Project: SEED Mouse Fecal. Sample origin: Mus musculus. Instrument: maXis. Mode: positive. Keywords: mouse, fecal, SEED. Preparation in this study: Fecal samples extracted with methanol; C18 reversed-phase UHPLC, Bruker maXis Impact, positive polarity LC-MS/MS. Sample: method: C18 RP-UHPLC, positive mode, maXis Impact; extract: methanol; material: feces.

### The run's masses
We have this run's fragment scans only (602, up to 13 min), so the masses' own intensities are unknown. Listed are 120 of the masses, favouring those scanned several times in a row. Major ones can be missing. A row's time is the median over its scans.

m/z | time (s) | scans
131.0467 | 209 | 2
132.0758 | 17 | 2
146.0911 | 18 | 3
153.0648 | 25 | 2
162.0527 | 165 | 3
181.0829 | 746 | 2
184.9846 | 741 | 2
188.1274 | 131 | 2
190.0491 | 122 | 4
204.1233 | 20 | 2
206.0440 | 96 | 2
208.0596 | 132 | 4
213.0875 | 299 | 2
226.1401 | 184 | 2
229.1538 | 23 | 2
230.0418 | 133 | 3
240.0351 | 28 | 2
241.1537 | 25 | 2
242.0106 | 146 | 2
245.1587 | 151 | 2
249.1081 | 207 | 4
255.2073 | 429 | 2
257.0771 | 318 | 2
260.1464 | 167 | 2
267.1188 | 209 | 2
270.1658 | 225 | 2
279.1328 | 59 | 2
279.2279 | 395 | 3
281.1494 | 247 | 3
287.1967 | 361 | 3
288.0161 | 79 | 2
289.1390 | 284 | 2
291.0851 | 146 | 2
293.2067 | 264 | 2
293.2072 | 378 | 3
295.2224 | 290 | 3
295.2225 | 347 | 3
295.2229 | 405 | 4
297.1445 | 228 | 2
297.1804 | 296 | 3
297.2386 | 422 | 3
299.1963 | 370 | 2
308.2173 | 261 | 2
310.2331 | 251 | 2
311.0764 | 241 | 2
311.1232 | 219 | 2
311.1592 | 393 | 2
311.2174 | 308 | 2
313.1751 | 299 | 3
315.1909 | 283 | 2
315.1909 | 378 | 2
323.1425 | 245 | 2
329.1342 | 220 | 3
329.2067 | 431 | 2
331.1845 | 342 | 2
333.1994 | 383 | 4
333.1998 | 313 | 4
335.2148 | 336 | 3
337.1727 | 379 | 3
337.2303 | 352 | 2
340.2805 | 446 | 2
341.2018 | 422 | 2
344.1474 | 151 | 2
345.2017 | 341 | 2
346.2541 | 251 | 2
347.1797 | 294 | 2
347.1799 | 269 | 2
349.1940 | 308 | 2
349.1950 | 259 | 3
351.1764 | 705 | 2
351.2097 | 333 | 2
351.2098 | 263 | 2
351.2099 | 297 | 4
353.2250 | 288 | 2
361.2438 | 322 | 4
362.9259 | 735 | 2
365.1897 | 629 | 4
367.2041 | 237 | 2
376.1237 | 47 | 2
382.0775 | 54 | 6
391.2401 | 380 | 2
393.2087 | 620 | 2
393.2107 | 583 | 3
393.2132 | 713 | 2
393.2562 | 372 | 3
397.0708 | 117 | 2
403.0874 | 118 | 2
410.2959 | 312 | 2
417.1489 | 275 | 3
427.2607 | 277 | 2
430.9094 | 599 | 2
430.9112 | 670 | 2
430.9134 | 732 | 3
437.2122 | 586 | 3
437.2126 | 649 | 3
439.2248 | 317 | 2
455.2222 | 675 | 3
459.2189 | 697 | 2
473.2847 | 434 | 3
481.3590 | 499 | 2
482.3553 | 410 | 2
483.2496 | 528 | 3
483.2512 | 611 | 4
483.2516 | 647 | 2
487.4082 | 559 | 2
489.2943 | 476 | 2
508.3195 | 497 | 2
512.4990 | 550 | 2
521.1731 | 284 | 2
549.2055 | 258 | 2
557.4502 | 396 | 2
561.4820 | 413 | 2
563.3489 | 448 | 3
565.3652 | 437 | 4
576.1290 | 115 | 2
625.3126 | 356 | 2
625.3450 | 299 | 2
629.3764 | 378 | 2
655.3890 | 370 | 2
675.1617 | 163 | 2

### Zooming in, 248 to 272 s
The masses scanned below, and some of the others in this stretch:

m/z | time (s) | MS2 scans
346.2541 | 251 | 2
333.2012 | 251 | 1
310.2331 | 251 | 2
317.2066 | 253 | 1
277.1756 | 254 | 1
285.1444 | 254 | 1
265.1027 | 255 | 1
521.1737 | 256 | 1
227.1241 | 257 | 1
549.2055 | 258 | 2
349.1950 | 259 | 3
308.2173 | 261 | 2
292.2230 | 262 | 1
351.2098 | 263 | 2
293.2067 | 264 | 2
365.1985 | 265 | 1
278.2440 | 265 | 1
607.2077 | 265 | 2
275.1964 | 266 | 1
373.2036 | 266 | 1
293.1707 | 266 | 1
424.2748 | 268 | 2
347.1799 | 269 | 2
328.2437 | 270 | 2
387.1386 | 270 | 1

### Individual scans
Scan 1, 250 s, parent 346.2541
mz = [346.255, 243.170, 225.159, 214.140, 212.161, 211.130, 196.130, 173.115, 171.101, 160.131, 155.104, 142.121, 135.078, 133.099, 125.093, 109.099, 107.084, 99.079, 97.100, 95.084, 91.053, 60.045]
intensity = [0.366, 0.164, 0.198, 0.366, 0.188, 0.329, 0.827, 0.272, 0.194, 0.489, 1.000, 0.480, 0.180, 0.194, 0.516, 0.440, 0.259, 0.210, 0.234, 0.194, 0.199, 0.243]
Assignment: Low-mass fragments fit 97.100 C7H13+, 60.045 C2H6NO+. No confident formula. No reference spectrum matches.

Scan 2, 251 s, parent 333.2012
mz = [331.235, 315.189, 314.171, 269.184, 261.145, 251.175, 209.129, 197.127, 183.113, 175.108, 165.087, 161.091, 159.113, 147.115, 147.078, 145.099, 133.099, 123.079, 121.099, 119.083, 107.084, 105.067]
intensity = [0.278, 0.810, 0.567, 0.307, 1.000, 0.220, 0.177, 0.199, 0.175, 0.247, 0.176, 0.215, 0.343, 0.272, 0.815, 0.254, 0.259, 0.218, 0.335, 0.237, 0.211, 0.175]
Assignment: Mass differences fit H2O to 315.189, CH2O2 + H2O to 269.184. Ion formula probably C18H30NaO4+. This ion alone may not settle the call.

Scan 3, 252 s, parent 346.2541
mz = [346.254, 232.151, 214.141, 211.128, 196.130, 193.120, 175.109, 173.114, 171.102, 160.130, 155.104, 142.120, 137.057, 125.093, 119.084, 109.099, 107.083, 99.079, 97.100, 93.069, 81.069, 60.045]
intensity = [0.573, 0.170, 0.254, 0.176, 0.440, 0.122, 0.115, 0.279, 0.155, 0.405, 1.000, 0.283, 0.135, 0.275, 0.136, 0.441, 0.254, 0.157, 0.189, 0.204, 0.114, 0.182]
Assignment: Low-mass fragments fit 97.100 C7H13+, 60.045 C2H6NO+. No confident formula. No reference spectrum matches.

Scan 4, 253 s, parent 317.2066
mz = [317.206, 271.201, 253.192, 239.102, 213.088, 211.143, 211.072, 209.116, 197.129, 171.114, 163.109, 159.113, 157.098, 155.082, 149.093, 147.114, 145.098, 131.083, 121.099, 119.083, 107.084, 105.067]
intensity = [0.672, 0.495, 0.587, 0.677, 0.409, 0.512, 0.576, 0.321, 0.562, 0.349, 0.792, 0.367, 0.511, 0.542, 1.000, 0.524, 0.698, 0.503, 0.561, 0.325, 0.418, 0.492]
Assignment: Mass differences fit CH2O2 to 271.201, CH2O2 + H2O to 253.192. Ion formula probably C15H29N2O5+. The call may need more than this one scan.

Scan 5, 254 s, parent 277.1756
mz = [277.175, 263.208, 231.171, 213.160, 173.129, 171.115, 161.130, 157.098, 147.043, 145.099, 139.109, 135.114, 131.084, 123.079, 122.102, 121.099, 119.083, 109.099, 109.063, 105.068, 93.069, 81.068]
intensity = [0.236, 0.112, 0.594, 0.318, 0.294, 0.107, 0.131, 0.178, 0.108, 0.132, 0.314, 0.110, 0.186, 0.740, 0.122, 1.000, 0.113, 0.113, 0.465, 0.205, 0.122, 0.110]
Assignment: Mass differences fit CH2O2 to 231.171, CH2O2 + H2O to 213.160. No confident formula. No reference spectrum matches.

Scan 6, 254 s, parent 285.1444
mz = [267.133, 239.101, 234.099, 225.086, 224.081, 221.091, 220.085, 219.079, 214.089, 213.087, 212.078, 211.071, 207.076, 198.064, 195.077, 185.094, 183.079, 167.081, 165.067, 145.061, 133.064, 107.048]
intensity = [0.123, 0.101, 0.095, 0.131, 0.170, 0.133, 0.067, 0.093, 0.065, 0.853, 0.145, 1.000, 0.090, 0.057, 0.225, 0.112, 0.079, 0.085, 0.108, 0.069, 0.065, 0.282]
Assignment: Mass differences fit H2O to 267.133, C2H6O to 239.101. Tentative formulas, best first: C13H21N2O5+ 0.85. The first would be C13H20N2O5 as [M+H]+. Assuming C13H21N2O5+: peaks explained: 213.087 C9H13N2O4+, 211.071 C9H11N2O4+, 107.048 C7H7O+. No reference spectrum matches.

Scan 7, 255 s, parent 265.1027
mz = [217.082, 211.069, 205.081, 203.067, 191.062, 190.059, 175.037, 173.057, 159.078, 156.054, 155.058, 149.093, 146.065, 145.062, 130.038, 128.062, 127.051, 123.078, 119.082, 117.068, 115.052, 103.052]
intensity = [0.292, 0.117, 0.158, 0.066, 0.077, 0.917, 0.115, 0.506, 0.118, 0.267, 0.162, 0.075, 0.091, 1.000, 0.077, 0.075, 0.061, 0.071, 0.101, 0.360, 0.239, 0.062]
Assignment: Mass differences fit 3 H2O to 211.069, C2H4O2 to 205.081. No confident formula. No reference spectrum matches.

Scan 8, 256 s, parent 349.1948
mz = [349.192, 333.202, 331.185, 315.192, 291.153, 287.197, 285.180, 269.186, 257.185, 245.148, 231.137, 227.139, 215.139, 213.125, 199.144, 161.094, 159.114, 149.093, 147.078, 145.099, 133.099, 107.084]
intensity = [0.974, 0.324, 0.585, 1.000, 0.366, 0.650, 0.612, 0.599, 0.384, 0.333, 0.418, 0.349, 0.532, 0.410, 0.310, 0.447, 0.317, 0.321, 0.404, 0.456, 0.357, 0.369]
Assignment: Mass differences fit H2O to 331.185, CH2O2 + H2O to 285.180. No confident formula. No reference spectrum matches.

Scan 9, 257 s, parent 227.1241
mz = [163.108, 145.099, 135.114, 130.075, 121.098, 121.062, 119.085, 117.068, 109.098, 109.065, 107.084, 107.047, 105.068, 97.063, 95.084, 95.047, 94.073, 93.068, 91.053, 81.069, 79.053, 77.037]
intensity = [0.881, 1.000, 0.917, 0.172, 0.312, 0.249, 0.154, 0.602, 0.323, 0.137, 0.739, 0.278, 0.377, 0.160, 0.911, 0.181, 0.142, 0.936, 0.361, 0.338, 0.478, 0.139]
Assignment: Mass differences fit CH2O2 + H2O to 163.108. Ion formula probably C10H20NaO4+. The call may need more than this one scan.

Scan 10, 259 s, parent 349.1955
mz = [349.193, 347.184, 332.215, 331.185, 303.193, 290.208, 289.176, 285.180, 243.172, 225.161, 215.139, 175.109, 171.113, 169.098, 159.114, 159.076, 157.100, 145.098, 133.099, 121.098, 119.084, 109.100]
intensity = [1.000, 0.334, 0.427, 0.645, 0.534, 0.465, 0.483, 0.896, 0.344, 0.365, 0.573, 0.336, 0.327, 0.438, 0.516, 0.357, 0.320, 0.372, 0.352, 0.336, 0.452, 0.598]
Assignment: Mass differences fit H2O to 331.185, CH2O2 to 303.193, C2H4O2 to 289.176, CH2O2 + H2O to 285.180. Tentative formulas, best first: C15H29N2O7+ 0.65; C18H30NaO5+ 0.13. The first would be C15H28N2O7 as [M+H]+. Assuming C15H29N2O7+: peaks explained: 331.185 C15H27N2O6+, 285.180 C14H25N2O4+. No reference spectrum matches.

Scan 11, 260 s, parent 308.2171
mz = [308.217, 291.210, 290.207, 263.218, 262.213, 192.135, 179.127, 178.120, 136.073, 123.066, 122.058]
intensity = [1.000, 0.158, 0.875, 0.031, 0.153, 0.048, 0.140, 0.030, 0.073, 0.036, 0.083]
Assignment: Mass differences fit H2O to 290.207, CH2O2 to 262.213. No confident formula. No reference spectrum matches.

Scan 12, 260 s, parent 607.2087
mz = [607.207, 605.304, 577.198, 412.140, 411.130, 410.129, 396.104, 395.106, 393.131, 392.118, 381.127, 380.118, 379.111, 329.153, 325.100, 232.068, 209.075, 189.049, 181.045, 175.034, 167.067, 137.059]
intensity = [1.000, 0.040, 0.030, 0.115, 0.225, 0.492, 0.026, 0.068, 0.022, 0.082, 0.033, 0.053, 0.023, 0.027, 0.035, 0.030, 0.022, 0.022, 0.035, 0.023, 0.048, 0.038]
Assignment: Tentative formulas, best first: C23H35N4O15+ 0.09. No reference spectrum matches.

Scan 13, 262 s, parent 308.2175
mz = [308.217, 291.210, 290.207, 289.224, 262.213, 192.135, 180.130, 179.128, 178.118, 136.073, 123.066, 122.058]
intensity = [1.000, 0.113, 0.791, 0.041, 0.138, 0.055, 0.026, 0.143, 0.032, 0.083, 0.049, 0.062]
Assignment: Mass differences fit H2O to 290.207, CH2O2 to 262.213. No confident formula. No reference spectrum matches.

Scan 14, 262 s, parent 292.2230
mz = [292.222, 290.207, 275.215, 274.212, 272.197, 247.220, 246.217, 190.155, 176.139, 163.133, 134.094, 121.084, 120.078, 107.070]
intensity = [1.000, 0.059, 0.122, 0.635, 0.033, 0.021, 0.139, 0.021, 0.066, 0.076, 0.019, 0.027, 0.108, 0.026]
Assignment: Mass differences fit H2O to 274.212, CH2O2 to 246.217. Tentative formulas, best first: C13H30N3O4+ 0.79. The first would be C13H29N3O4 as [M+H]+. Assuming C13H30N3O4+: fragments: 274.212 C13H28N3O3+, 246.217 C12H28N3O2+, 176.139 C7H18N3O2+, 163.133 C8H19O3+, 107.070 C4H11O3+. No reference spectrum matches.

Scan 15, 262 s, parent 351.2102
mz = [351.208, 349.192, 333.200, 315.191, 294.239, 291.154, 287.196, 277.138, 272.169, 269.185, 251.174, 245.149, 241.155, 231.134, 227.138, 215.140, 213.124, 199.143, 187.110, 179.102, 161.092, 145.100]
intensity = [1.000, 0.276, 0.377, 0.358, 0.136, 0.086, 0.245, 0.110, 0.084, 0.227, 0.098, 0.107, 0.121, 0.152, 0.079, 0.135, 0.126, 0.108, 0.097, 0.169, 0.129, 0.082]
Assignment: Mass differences fit H2O to 333.200, 2 H2O to 315.191, CH2O2 + H2O to 287.196. No confident formula. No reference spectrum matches.

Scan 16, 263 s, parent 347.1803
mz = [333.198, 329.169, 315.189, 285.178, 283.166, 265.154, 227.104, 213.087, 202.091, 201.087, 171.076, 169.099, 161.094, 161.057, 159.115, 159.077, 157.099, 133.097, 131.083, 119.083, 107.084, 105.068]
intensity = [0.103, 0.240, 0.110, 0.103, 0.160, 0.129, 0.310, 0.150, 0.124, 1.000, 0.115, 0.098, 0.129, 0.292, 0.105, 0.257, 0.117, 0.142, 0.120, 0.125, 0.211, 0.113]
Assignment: Mass differences fit H2O to 329.169, CH2O2 + H2O to 283.166. No confident formula. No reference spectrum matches.

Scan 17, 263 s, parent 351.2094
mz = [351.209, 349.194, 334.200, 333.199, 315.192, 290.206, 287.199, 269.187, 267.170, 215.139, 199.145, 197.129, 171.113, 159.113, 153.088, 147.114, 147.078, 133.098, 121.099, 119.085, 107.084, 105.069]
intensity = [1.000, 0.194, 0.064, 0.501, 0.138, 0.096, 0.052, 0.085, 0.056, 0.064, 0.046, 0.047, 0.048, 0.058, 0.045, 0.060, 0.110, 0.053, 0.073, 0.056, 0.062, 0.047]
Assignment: Mass differences fit H2O to 333.199. Tentative formulas, best first: C15H31N2O7+ 0.25. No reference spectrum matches.

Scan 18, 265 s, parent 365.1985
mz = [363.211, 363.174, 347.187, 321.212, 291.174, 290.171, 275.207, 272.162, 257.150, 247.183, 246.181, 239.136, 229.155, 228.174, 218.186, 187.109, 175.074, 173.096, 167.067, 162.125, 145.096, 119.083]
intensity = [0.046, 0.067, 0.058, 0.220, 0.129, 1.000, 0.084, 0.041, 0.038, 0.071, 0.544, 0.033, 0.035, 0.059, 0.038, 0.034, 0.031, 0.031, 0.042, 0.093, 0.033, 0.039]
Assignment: Ion formula probably C20H29O6+. This scan alone may not settle the call.

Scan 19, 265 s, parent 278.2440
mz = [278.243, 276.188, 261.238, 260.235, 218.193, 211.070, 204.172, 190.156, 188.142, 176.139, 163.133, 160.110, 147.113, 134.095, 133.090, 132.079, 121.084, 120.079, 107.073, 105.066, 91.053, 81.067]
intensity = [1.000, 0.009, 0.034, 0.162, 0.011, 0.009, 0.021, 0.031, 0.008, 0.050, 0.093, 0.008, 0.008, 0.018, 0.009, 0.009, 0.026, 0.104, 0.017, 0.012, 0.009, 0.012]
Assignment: Mass differences fit H2O to 260.235. Tentative formulas, best first: C13H32N3O3+ 0.75. The first would be C13H31N3O3 as [M+H]+. Assuming C13H32N3O3+: assigned product ions: 260.235 C13H30N3O2+, 176.139 C7H18N3O2+, 163.133 C8H19O3+, 134.095 C9H12N+, 120.079 C8H10N+, 105.066 C3H9N2O2+. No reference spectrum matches.

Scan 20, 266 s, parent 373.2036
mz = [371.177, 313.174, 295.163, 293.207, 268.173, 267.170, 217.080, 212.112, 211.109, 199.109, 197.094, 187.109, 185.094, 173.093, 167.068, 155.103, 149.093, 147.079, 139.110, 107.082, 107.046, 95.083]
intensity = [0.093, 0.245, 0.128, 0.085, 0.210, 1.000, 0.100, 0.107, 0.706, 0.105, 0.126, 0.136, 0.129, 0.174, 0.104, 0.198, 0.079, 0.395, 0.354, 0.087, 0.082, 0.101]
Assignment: Ion formula probably C22H29O5+. The call may need more than this one scan. Much of the strong signal is not assigned to this ion.

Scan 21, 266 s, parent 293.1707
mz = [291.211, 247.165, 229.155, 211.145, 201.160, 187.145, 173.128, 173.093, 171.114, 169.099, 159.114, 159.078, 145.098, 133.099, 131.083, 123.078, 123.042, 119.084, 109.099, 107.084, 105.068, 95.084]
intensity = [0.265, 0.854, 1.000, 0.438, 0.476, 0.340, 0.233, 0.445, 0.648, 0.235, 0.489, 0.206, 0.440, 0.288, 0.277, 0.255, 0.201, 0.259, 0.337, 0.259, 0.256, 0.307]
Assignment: Mass differences fit CH2O2 to 247.165, CH2O2 + H2O to 229.155. No confident formula. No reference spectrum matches.

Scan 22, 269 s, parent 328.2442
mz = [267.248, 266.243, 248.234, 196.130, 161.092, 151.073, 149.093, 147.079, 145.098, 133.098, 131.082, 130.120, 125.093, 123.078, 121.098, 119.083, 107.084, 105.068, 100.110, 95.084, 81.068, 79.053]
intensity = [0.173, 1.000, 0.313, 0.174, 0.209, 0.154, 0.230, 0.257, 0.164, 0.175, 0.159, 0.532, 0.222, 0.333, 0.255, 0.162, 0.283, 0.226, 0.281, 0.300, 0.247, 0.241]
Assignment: Low-mass fragments fit 100.110 C6H14N+. No confident formula. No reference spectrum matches.

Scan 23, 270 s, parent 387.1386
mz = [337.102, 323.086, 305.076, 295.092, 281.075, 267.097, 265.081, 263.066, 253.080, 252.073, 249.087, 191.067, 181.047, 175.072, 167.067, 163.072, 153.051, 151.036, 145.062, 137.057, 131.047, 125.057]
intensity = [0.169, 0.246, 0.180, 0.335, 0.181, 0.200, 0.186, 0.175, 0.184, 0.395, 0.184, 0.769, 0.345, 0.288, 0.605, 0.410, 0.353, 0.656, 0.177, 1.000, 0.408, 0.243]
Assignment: Tentative formulas, best first: C16H23N2O9+ 0.23. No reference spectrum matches.

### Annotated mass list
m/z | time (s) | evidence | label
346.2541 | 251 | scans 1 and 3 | unknown
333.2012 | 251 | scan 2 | tentatively C18H30NaO4+
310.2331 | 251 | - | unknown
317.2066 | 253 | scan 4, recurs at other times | tentatively C15H29N2O5+ (perhaps background, or a peak's tail)
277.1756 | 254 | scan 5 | unknown
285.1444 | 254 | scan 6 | unknown
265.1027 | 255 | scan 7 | unknown
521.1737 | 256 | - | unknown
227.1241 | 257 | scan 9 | tentatively C10H20NaO4+
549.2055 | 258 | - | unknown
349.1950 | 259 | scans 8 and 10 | unknown
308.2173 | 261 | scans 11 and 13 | unknown
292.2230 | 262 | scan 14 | unknown
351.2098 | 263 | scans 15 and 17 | unknown
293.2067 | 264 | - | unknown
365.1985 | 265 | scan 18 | tentatively C20H29O6+
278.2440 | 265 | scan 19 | unknown
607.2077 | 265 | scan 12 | unknown
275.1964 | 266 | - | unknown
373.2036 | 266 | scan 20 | tentatively C22H29O5+ (the spectrum may be mixed)
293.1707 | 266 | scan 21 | unknown
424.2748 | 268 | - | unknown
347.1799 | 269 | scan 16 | unknown
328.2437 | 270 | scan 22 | unknown
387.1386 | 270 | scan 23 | unknown